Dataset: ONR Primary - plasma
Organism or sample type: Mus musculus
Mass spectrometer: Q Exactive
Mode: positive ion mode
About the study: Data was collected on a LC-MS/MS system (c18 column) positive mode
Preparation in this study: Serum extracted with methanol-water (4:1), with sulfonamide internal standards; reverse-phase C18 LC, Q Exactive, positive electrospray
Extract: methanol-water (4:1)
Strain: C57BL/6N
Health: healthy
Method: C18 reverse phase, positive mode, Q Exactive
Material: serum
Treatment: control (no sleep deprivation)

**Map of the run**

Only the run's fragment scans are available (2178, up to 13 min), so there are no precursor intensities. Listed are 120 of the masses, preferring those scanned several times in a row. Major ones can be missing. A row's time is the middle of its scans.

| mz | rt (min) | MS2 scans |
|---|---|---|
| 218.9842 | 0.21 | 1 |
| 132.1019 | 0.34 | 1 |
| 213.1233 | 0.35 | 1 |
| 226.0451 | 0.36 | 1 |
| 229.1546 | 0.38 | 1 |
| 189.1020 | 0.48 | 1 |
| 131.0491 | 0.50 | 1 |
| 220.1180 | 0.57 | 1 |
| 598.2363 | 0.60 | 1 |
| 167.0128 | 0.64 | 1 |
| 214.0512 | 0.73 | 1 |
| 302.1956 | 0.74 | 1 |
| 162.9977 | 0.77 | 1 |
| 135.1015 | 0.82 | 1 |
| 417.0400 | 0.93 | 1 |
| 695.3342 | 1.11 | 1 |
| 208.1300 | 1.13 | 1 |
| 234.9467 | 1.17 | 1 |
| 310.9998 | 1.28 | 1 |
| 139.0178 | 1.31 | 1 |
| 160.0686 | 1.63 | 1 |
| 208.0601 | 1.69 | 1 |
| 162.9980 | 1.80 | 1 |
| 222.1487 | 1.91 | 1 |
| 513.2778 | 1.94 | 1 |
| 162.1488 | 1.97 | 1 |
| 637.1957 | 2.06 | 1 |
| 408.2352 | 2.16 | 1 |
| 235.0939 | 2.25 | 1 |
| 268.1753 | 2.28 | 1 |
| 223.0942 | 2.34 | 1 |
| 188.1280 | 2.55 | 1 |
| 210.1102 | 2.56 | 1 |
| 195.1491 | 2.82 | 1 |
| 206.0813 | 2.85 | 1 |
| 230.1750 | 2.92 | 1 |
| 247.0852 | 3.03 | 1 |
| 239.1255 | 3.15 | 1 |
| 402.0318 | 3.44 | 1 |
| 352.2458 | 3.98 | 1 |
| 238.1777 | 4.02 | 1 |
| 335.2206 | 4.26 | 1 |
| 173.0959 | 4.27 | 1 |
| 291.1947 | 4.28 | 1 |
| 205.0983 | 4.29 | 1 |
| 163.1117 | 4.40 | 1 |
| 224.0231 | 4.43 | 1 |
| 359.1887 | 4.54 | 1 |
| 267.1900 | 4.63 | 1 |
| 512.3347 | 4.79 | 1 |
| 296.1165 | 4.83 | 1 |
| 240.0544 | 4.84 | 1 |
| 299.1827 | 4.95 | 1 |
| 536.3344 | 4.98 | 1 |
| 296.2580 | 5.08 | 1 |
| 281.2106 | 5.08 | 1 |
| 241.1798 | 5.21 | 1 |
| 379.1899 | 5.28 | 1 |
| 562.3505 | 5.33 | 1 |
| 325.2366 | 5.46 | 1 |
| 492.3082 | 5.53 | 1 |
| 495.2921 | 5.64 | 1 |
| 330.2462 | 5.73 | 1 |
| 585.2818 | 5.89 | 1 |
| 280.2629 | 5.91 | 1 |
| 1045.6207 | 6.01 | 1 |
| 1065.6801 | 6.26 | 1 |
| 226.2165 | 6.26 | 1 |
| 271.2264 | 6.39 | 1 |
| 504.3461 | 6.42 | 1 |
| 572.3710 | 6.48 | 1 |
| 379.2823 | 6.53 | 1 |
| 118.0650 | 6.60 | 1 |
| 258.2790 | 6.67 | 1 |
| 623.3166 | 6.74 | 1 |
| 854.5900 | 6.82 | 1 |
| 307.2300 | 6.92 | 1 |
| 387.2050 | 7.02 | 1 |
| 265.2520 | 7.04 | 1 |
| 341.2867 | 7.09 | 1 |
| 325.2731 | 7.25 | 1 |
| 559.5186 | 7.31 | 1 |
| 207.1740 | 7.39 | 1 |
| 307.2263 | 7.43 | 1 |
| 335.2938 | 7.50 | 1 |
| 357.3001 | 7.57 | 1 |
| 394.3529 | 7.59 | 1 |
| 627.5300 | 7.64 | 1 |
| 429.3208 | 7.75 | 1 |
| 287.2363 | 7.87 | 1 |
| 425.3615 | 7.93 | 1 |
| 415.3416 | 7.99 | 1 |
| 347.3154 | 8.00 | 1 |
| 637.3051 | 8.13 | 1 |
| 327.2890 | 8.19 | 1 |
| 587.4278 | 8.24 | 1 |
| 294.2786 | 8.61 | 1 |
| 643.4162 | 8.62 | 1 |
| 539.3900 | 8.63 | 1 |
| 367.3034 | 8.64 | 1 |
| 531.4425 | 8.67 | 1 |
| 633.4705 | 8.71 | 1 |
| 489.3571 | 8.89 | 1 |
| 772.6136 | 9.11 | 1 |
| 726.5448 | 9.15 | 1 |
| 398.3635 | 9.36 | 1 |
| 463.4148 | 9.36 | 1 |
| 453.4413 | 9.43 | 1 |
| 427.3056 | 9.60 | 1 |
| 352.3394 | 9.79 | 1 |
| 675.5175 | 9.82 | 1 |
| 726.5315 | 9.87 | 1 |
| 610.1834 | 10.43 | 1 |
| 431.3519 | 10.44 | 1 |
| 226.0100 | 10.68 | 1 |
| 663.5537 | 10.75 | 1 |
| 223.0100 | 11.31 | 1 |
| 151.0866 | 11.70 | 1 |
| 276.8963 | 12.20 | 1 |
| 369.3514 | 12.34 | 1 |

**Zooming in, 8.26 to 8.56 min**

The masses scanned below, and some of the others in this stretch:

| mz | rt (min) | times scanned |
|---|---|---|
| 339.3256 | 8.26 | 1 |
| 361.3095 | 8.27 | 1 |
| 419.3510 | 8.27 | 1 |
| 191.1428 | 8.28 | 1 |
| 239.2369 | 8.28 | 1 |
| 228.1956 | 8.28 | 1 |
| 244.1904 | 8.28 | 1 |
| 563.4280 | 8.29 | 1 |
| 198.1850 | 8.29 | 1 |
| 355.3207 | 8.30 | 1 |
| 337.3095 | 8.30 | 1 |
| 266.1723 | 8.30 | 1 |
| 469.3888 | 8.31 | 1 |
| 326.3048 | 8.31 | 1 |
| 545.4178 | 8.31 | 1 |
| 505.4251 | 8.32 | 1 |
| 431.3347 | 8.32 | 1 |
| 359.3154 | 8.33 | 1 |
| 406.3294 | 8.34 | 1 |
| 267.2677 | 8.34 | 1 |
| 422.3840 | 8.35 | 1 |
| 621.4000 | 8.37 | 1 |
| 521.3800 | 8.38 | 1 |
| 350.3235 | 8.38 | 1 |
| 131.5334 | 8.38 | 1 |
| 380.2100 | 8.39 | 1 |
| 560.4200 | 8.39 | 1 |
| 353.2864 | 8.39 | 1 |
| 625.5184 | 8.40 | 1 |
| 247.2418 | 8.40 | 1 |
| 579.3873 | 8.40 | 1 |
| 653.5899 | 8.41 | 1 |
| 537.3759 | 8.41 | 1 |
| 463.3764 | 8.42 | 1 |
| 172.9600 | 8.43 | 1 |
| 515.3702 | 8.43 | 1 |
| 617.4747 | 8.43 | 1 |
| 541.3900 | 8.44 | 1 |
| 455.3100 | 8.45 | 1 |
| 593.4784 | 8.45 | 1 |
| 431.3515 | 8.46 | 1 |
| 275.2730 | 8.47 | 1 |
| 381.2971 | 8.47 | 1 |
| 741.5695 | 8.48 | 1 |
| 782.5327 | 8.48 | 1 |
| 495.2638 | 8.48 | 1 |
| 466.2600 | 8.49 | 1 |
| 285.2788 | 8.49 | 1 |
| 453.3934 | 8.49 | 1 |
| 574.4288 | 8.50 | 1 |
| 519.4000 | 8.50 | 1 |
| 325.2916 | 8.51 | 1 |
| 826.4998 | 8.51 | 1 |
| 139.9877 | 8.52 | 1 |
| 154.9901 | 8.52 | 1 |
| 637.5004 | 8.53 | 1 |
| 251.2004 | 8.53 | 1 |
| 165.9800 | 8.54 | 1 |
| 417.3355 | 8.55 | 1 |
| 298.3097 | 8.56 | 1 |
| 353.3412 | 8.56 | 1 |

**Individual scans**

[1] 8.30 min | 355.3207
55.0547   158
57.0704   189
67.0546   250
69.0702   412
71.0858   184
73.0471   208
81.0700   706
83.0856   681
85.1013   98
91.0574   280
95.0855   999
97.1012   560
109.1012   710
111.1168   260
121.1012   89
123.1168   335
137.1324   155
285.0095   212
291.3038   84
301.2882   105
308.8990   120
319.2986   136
Level 3: related to FA 22:1, with +O (+15.9949 Da). Likely C22H42O3, observed as [M+H]+. Probably an extra oxygen (hydroxylated or oxidized form); the site is not known. Treat the relationship as a lead only.
Annotated peaks:
- 319.2986 = C22H39O+ (loss of 2 H2O)
- 137.1324 = C10H17+
- 123.1168 = C9H15+
- 121.1012 = C9H13+
- 111.1168 = C8H15+
- 109.1012 = C8H13+
- 97.1012 = C7H13+
- 95.0855 = C7H11+
- 85.1013 = C6H13+
- 83.0856 = C6H11+
- 81.0700 = C6H9+
- 71.0858 = C5H11+
- 69.0702 = C5H9+
- 67.0546 = C5H7+
- 57.0704 = C4H9+
- 55.0547 = C4H7+

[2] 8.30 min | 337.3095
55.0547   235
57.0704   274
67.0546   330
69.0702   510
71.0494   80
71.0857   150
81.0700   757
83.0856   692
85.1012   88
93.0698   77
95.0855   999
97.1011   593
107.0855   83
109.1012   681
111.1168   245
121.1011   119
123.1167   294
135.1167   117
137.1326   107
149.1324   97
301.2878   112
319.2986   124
Comes out with scan 1, and the two masses fit one molecule, C22H42O3, as [M+H]+ there and [M+H-H2O]+ here. So this ion is probably C22H41O2+.
Annotated peaks:
- 319.2986 = C22H39O+ (loss of H2O)
- 301.2878 = C22H37+ (loss of 2 H2O)
- 149.1324 = C11H17+
- 137.1326 = C10H17+
- 135.1167 = C10H15+
- 123.1167 = C9H15+
- 121.1011 = C9H13+
- 111.1168 = C8H15+
- 109.1012 = C8H13+
- 107.0855 = C8H11+
- 97.1011 = C7H13+
- 95.0855 = C7H11+
- 93.0698 = C7H9+
- 85.1012 = C6H13+
- 83.0856 = C6H11+
- 81.0700 = C6H9+
- 71.0857 = C5H11+
- 71.0494 = C4H7O+
- 69.0702 = C5H9+
- 67.0546 = C5H7+
- 57.0704 = C4H9+
- 55.0547 = C4H7+

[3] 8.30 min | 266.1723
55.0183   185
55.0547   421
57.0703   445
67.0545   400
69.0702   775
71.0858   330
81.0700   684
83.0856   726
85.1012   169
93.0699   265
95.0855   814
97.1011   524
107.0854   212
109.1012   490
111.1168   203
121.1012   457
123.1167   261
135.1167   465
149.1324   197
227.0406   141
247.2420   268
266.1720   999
Ion formula C13H25NNaO3+; adduct and structure open. This ion alone may not settle the call.
Annotated peaks:
- 266.1720 = C13H25NNaO3+ (precursor)
- 149.1324 = C11H17+
- 135.1167 = C10H15+
- 123.1167 = C9H15+
- 121.1012 = C9H13+
- 111.1168 = C8H15+
- 109.1012 = C8H13+
- 107.0854 = C8H11+
- 97.1011 = C7H13+
- 95.0855 = C7H11+
- 93.0699 = C7H9+
- 85.1012 = C6H13+
- 83.0856 = C6H11+
- 81.0700 = C6H9+
- 71.0858 = C5H11+
- 69.0702 = C5H9+
- 67.0545 = C5H7+
- 57.0703 = C4H9+
- 55.0547 = C4H7+
- 55.0183 = C3H3O+

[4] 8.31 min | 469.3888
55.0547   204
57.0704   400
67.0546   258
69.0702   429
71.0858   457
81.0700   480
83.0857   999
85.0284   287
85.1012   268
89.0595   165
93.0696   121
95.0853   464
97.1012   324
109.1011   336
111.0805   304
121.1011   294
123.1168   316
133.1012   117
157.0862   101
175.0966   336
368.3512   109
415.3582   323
Formula only (level 4): C28H52O5, [M+H]+.
Annotated peaks:
- 415.3582 = C28H47O2+ (loss of 3 H2O)
- 175.0966 = C8H15O4+
- 157.0862 = C8H13O3+
- 133.1012 = C10H13+
- 123.1168 = C9H15+
- 121.1011 = C9H13+
- 111.0805 = C7H11O+
- 109.1011 = C8H13+
- 97.1012 = C7H13+
- 95.0853 = C7H11+
- 93.0696 = C7H9+
- 85.1012 = C6H13+
- 85.0284 = C4H5O2+
- 83.0857 = C6H11+
- 81.0700 = C6H9+
- 71.0858 = C5H11+
- 69.0702 = C5H9+
- 67.0546 = C5H7+
- 57.0704 = C4H9+
- 55.0547 = C4H7+

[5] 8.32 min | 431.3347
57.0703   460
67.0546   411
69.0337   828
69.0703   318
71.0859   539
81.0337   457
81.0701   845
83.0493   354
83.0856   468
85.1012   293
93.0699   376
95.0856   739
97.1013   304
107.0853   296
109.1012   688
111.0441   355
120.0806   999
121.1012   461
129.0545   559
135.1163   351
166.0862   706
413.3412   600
Fragments with one fitting formula: 135.1163 C10H15+, 129.0545 C6H9O3+, 121.1012 C9H13+, 120.0806 C8H10N+, 111.0441 C6H7O2+, 109.1012 C8H13+, 107.0853 C8H11+, 97.1013 C7H13+, 95.0856 C7H11+, 93.0699 C7H9+, 85.1012 C6H13+, 83.0856 C6H11+, 83.0493 C5H7O+, 81.0701 C6H9+, 81.0337 C5H5O+, 71.0859 C5H11+, 69.0703 C5H9+, 69.0337 C4H5O+, 67.0546 C5H7+, 57.0703 C4H9+. Often a marker: 120.0806 (phenylalanine immonium); isomers are possible.

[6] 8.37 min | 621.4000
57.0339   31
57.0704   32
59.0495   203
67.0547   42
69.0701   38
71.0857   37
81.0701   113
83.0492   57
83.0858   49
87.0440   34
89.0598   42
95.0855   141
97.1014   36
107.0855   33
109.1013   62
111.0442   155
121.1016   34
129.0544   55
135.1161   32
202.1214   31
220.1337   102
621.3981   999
Fragments with one fitting formula: 135.1161 C10H15+, 129.0544 C6H9O3+, 121.1016 C9H13+, 111.0442 C6H7O2+, 109.1013 C8H13+, 107.0855 C8H11+, 97.1014 C7H13+, 95.0855 C7H11+, 89.0598 C4H9O2+, 87.0440 C4H7O2+, 83.0858 C6H11+, 83.0492 C5H7O+, 81.0701 C6H9+, 71.0857 C5H11+, 69.0701 C5H9+, 67.0547 C5H7+, 59.0495 C3H7O+, 57.0704 C4H9+, 57.0339 C3H5O+. Often a marker: 89.0598 (polyethylene glycol unit); isomers are possible.

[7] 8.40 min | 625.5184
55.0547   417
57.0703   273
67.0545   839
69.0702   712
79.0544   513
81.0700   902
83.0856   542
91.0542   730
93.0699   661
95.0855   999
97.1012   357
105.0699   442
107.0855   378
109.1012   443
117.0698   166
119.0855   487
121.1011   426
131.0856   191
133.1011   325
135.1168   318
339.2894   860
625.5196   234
C41H69O4+; most likely C41H70O5 as [M+H-H2O]+. No structure assigned. Class: Glycerolipids.
Annotated peaks:
- 625.5196 = C41H69O4+ (precursor)
- 339.2894 = C21H39O3+
- 135.1168 = C10H15+
- 133.1011 = C10H13+
- 131.0856 = C10H11+
- 121.1011 = C9H13+
- 119.0855 = C9H11+
- 117.0698 = C9H9+
- 109.1012 = C8H13+
- 107.0855 = C8H11+
- 105.0699 = C8H9+
- 97.1012 = C7H13+
- 95.0855 = C7H11+
- 93.0699 = C7H9+
- 91.0542 = C7H7+
- 83.0856 = C6H11+
- 81.0700 = C6H9+
- 79.0544 = C6H7+
- 69.0702 = C5H9+
- 67.0545 = C5H7+
- 57.0703 = C4H9+
- 55.0547 = C4H7+

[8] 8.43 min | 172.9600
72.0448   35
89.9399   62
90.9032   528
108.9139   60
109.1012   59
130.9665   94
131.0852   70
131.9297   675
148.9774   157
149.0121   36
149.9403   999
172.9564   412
Reads as inorganic or metal-containing ion.

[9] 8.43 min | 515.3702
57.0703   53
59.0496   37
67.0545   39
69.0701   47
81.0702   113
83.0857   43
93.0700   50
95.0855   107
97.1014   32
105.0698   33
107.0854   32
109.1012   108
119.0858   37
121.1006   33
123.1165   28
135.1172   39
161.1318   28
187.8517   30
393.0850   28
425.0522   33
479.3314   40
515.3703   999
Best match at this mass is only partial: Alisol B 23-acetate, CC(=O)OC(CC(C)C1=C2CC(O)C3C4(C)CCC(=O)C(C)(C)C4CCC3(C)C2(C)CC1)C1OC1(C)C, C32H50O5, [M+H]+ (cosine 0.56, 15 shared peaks). Formula candidates: C32H51O5+ 0.16; C27H51N2O7+ 0.08. Fragments with one fitting formula: 161.1318 C12H17+, 135.1172 C10H15+, 123.1165 C9H15+, 121.1006 C9H13+, 119.0858 C9H11+, 109.1012 C8H13+, 107.0854 C8H11+, 105.0698 C8H9+, 97.1014 C7H13+, 95.0855 C7H11+, 93.0700 C7H9+, 83.0857 C6H11+, 81.0702 C6H9+, 69.0701 C5H9+, 67.0545 C5H7+, 59.0496 C3H7O+, 57.0703 C4H9+.

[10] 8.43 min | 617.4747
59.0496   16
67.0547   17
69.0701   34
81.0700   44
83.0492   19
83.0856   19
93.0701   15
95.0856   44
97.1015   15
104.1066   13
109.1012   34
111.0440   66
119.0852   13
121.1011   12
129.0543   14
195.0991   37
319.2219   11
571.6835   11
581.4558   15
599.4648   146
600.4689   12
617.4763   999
Formula candidates: C36H66NaO6+ 0.39. Mass differences fit H2O to 599.4648, 2 H2O to 581.4558. Fragments with one fitting formula: 121.1011 C9H13+, 119.0852 C9H11+, 111.0440 C6H7O2+, 109.1012 C8H13+, 104.1066 C5H14NO+, 97.1015 C7H13+, 95.0856 C7H11+, 93.0701 C7H9+, 83.0856 C6H11+, 83.0492 C5H7O+, 81.0700 C6H9+, 69.0701 C5H9+, 67.0547 C5H7+, 59.0496 C3H7O+.

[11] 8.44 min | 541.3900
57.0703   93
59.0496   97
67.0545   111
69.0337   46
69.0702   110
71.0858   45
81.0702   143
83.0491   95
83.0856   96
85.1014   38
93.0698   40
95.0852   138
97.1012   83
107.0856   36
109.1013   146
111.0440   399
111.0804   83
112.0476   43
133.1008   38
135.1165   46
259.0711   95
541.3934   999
Formula candidates: C34H53O5+ 0.38. Fragments with one fitting formula: 135.1165 C10H15+, 133.1008 C10H13+, 111.0804 C7H11O+, 111.0440 C6H7O2+, 109.1013 C8H13+, 107.0856 C8H11+, 97.1012 C7H13+, 95.0852 C7H11+, 93.0698 C7H9+, 85.1014 C6H13+, 83.0856 C6H11+, 83.0491 C5H7O+, 81.0702 C6H9+, 71.0858 C5H11+, 69.0702 C5H9+, 69.0337 C4H5O+, 67.0545 C5H7+, 59.0496 C3H7O+, 57.0703 C4H9+.

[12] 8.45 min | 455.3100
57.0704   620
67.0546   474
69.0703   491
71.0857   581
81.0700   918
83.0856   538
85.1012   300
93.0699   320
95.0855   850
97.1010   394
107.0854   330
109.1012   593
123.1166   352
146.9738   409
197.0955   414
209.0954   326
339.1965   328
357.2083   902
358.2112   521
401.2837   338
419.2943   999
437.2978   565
Fragments with one fitting formula: 123.1166 C9H15+, 109.1012 C8H13+, 107.0854 C8H11+, 97.1010 C7H13+, 95.0855 C7H11+, 93.0699 C7H9+, 85.1012 C6H13+, 83.0856 C6H11+, 81.0700 C6H9+, 71.0857 C5H11+, 69.0703 C5H9+, 67.0546 C5H7+, 57.0704 C4H9+.

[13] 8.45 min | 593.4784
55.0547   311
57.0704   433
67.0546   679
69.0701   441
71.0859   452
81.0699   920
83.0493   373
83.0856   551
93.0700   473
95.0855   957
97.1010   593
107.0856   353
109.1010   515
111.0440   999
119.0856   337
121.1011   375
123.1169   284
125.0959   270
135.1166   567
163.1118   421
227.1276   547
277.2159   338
Ion formula C36H65O6+; adduct and structure open.
Annotated peaks:
- 277.2159 = C18H29O2+
- 227.1276 = C12H19O4+
- 163.1118 = C11H15O+
- 135.1166 = C10H15+
- 125.0959 = C8H13O+
- 123.1169 = C9H15+
- 121.1011 = C9H13+
- 119.0856 = C9H11+
- 111.0440 = C6H7O2+
- 109.1010 = C8H13+
- 107.0856 = C8H11+
- 97.1010 = C7H13+
- 95.0855 = C7H11+
- 93.0700 = C7H9+
- 83.0856 = C6H11+
- 83.0493 = C5H7O+
- 81.0699 = C6H9+
- 71.0859 = C5H11+
- 69.0701 = C5H9+
- 67.0546 = C5H7+
- 57.0704 = C4H9+
- 55.0547 = C4H7+

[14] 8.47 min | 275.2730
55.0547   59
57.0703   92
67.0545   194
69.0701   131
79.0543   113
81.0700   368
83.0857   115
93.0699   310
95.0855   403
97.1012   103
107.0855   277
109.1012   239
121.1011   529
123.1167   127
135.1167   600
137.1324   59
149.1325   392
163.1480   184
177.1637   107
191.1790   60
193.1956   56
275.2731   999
Ion formula C20H35+; adduct and structure open.
Annotated peaks:
- 275.2731 = C20H35+ (precursor)
- 193.1956 = C14H25+ (loss of C6H10)
- 191.1790 = C14H23+ (loss of C6H12)
- 177.1637 = C13H21+ (loss of C7H14)
- 163.1480 = C12H19+
- 149.1325 = C11H17+
- 137.1324 = C10H17+
- 135.1167 = C10H15+
- 123.1167 = C9H15+
- 121.1011 = C9H13+
- 109.1012 = C8H13+
- 107.0855 = C8H11+
- 97.1012 = C7H13+
- 95.0855 = C7H11+
- 93.0699 = C7H9+
- 83.0857 = C6H11+
- 81.0700 = C6H9+
- 79.0543 = C6H7+
- 69.0701 = C5H9+
- 67.0545 = C5H7+
- 57.0703 = C4H9+
- 55.0547 = C4H7+

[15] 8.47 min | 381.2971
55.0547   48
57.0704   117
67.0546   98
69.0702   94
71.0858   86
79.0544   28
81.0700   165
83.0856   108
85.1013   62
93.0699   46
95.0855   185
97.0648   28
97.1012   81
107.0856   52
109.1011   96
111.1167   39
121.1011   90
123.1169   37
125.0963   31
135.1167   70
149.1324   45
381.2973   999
A weak lead: MG 18:0, C21H42O4, [M+Na]+.
Annotated peaks:
- 381.2973 = C21H42NaO4+ (precursor)
- 149.1324 = C11H17+
- 135.1167 = C10H15+
- 125.0963 = C8H13O+
- 123.1169 = C9H15+
- 121.1011 = C9H13+
- 111.1167 = C8H15+
- 109.1011 = C8H13+
- 107.0856 = C8H11+
- 97.1012 = C7H13+
- 97.0648 = C6H9O+
- 95.0855 = C7H11+
- 93.0699 = C7H9+
- 85.1013 = C6H13+
- 83.0856 = C6H11+
- 81.0700 = C6H9+
- 79.0544 = C6H7+
- 71.0858 = C5H11+
- 69.0702 = C5H9+
- 67.0546 = C5H7+
- 57.0704 = C4H9+
- 55.0547 = C4H7+

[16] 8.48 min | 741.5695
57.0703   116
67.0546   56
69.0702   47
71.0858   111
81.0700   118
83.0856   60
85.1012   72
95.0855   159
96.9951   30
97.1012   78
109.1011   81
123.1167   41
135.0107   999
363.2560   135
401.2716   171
Formula candidates: C43H81O7S+ 0.13. Fragments with one fitting formula: 109.1011 C8H13+, 97.1012 C7H13+, 95.0855 C7H11+, 85.1012 C6H13+, 83.0856 C6H11+, 81.0700 C6H9+, 71.0858 C5H11+, 67.0546 C5H7+, 57.0703 C4H9+.

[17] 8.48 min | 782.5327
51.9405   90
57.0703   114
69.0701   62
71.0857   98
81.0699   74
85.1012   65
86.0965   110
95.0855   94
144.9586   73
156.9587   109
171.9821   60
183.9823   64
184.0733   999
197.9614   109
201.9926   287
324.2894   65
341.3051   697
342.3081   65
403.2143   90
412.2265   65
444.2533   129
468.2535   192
Tentative composition C43H77NO9P+.
Annotated peaks:
- 341.3051 = C21H41O3+
- 324.2894 = C20H38NO2+
- 184.0733 = C5H15NO4P+
- 95.0855 = C7H11+
- 86.0965 = C5H12N+
- 85.1012 = C6H13+
- 81.0699 = C6H9+
- 71.0857 = C5H11+
- 69.0701 = C5H9+
- 57.0703 = C4H9+

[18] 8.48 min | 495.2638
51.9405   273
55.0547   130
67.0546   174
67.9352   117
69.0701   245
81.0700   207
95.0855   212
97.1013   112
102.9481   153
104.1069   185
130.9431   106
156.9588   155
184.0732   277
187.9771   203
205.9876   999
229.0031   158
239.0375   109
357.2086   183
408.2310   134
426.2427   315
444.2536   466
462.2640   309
Formula candidates: C24H39N4O5S+ 0.17. Fragments with one fitting formula: 104.1069 C5H14NO+, 97.1013 C7H13+, 95.0855 C7H11+, 81.0700 C6H9+, 69.0701 C5H9+, 67.0546 C5H7+, 55.0547 C4H7+. Often a marker: 104.1069 (choline); isomers are possible.

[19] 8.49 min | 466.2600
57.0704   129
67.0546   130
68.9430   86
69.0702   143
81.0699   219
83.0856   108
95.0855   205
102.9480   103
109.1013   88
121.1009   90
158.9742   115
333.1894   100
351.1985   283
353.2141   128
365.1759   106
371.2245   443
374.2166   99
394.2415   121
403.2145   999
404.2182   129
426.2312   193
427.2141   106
Fragments with one fitting formula: 121.1009 C9H13+, 109.1013 C8H13+, 95.0855 C7H11+, 83.0856 C6H11+, 81.0699 C6H9+, 69.0702 C5H9+, 67.0546 C5H7+, 57.0704 C4H9+.

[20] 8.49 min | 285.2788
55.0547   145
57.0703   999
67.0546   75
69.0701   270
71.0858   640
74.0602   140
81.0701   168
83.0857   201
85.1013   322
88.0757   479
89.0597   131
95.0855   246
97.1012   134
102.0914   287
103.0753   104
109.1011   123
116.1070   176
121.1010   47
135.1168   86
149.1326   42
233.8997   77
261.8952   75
Tentatively stearic acid, CCCCCCCCCCCCCCCCCC(=O)O or a related isomer (C18H36O2, [M+H]+).
Annotated peaks:
- 149.1326 = C11H17+
- 135.1168 = C10H15+
- 121.1010 = C9H13+
- 109.1011 = C8H13+
- 103.0753 = C5H11O2+
- 97.1012 = C7H13+
- 95.0855 = C7H11+
- 85.1013 = C6H13+
- 83.0857 = C6H11+
- 81.0701 = C6H9+
- 71.0858 = C5H11+
- 69.0701 = C5H9+
- 67.0546 = C5H7+
- 57.0703 = C4H9+
- 55.0547 = C4H7+

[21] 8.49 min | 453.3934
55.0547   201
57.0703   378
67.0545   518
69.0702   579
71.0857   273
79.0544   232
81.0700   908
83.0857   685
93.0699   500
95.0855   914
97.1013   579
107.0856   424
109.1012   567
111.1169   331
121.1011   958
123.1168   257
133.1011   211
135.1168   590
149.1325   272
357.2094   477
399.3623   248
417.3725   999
Tentative composition C28H53O4+.
Annotated peaks:
- 417.3725 = C28H49O2+ (loss of 2 H2O)
- 399.3623 = C28H47O+ (loss of 3 H2O)
- 149.1325 = C11H17+
- 135.1168 = C10H15+
- 133.1011 = C10H13+
- 123.1168 = C9H15+
- 121.1011 = C9H13+
- 111.1169 = C8H15+
- 109.1012 = C8H13+
- 107.0856 = C8H11+
- 97.1013 = C7H13+
- 95.0855 = C7H11+
- 93.0699 = C7H9+
- 83.0857 = C6H11+
- 81.0700 = C6H9+
- 79.0544 = C6H7+
- 71.0857 = C5H11+
- 69.0702 = C5H9+
- 67.0545 = C5H7+
- 57.0703 = C4H9+
- 55.0547 = C4H7+

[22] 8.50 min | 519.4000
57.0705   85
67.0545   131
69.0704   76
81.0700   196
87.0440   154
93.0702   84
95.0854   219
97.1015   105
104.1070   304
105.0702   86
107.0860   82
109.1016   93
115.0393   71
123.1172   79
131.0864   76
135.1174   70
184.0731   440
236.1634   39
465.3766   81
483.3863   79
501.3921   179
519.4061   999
Fragments with one fitting formula: 135.1174 C10H15+, 123.1172 C9H15+, 115.0393 C5H7O3+, 109.1016 C8H13+, 107.0860 C8H11+, 105.0702 C8H9+, 104.1070 C5H14NO+, 97.1015 C7H13+, 95.0854 C7H11+, 93.0702 C7H9+, 87.0440 C4H7O2+, 81.0700 C6H9+, 69.0704 C5H9+, 67.0545 C5H7+, 57.0705 C4H9+. Often a marker: 104.1070 (choline); isomers are possible.

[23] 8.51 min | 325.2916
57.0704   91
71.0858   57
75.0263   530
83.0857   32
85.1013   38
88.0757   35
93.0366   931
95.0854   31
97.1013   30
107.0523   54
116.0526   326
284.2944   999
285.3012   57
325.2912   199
Fragments with one fitting formula: 71.0858 C5H11+, 57.0704 C4H9+.

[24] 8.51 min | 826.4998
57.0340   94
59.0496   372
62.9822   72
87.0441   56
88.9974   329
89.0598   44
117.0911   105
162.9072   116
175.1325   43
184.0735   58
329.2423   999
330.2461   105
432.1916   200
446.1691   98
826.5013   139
Fragments with one fitting formula: 117.0911 C6H13O2+, 87.0441 C4H7O2+, 59.0496 C3H7O+, 57.0340 C3H5O+.

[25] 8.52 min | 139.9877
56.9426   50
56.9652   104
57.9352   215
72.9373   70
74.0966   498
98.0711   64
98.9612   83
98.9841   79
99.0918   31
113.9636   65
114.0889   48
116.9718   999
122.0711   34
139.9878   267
Reads as inorganic or metal-containing ion. A better scan would help confirm this.

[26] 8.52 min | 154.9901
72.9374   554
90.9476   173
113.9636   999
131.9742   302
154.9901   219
Reads as inorganic or metal-containing ion.

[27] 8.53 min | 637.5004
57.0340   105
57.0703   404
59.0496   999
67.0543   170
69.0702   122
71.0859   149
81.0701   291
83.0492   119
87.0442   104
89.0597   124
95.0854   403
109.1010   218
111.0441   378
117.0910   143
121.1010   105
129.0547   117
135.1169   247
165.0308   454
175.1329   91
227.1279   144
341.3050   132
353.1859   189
Fragments with one fitting formula: 135.1169 C10H15+, 129.0547 C6H9O3+, 121.1010 C9H13+, 117.0910 C6H13O2+, 111.0441 C6H7O2+, 109.1010 C8H13+, 95.0854 C7H11+, 89.0597 C4H9O2+, 87.0442 C4H7O2+, 83.0492 C5H7O+, 81.0701 C6H9+, 71.0859 C5H11+, 69.0702 C5H9+, 67.0543 C5H7+, 59.0496 C3H7O+, 57.0703 C4H9+, 57.0340 C3H5O+.

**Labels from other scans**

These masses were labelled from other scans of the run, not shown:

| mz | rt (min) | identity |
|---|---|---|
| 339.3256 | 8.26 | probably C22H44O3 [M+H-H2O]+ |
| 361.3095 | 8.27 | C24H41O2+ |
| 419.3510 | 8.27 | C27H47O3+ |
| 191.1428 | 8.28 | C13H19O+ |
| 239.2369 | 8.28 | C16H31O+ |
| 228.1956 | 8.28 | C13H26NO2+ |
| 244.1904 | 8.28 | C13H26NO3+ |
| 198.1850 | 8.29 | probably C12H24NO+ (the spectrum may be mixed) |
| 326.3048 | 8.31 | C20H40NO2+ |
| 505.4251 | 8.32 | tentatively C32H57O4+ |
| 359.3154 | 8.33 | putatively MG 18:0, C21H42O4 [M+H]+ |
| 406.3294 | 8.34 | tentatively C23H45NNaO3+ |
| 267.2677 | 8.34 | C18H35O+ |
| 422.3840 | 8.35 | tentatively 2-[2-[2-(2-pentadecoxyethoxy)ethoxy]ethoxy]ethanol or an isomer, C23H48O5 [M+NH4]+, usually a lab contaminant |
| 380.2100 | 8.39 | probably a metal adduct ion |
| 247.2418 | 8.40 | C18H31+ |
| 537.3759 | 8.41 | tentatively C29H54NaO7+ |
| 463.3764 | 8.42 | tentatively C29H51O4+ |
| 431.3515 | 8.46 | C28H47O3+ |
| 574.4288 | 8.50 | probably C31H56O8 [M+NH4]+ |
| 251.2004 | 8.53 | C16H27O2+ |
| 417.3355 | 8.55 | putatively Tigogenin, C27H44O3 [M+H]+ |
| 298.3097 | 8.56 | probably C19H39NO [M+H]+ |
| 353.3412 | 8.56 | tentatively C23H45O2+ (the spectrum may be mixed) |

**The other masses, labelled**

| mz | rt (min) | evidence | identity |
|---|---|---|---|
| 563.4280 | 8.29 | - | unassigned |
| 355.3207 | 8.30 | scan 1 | probably C22H42O3 [M+H]+ |
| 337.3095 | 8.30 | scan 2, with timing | probably [M+H-H2O]+ of the molecule that gives 355.3207 (C22H42O3) |
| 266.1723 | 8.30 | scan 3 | probably C13H25NNaO3+ |
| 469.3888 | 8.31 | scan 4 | probably C28H52O5 [M+H]+ |
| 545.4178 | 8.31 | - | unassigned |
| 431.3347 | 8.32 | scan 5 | unassigned |
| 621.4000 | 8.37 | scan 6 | unassigned |
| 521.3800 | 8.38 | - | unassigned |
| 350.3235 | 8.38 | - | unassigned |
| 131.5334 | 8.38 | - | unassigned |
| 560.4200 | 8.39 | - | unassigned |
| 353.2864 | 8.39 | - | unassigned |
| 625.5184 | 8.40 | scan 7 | probably C41H70O5 [M+H-H2O]+ |
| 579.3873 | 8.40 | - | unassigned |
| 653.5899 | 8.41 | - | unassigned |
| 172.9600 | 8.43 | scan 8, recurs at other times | probably an inorganic or metal-containing ion (perhaps background, or a peak's tail) |
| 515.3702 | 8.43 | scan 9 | unassigned |
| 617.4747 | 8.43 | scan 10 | unassigned |
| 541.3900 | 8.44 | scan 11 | unassigned |
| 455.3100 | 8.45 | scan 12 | unassigned |
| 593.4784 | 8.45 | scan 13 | C36H65O6+ |
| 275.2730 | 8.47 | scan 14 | C20H35+ |
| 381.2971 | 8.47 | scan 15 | tentatively MG 18:0, C21H42O4 [M+Na]+ |
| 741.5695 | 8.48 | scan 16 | unassigned |
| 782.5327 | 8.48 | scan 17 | tentatively C43H77NO9P+ |
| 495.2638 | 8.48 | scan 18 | unassigned |
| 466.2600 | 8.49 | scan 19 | unassigned |
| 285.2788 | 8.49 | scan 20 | tentatively stearic acid or an isomer, C18H36O2 [M+H]+ |
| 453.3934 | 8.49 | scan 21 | tentatively C28H53O4+ |
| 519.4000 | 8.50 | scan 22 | unassigned |
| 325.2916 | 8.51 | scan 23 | unassigned |
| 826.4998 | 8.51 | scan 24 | unassigned |
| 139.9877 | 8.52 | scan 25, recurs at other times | probably an inorganic or metal-containing ion (perhaps background, or a peak's tail) |
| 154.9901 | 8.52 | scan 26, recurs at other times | probably an inorganic or metal-containing ion (perhaps background, or a peak's tail) |
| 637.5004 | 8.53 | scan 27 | unassigned |
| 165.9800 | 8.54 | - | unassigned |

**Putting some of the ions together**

- At 8.30 min, 2 masses probably come from one molecule, C22H42O3: 355.3207 [M+H]+ and 337.3095 [M+H-H2O]+.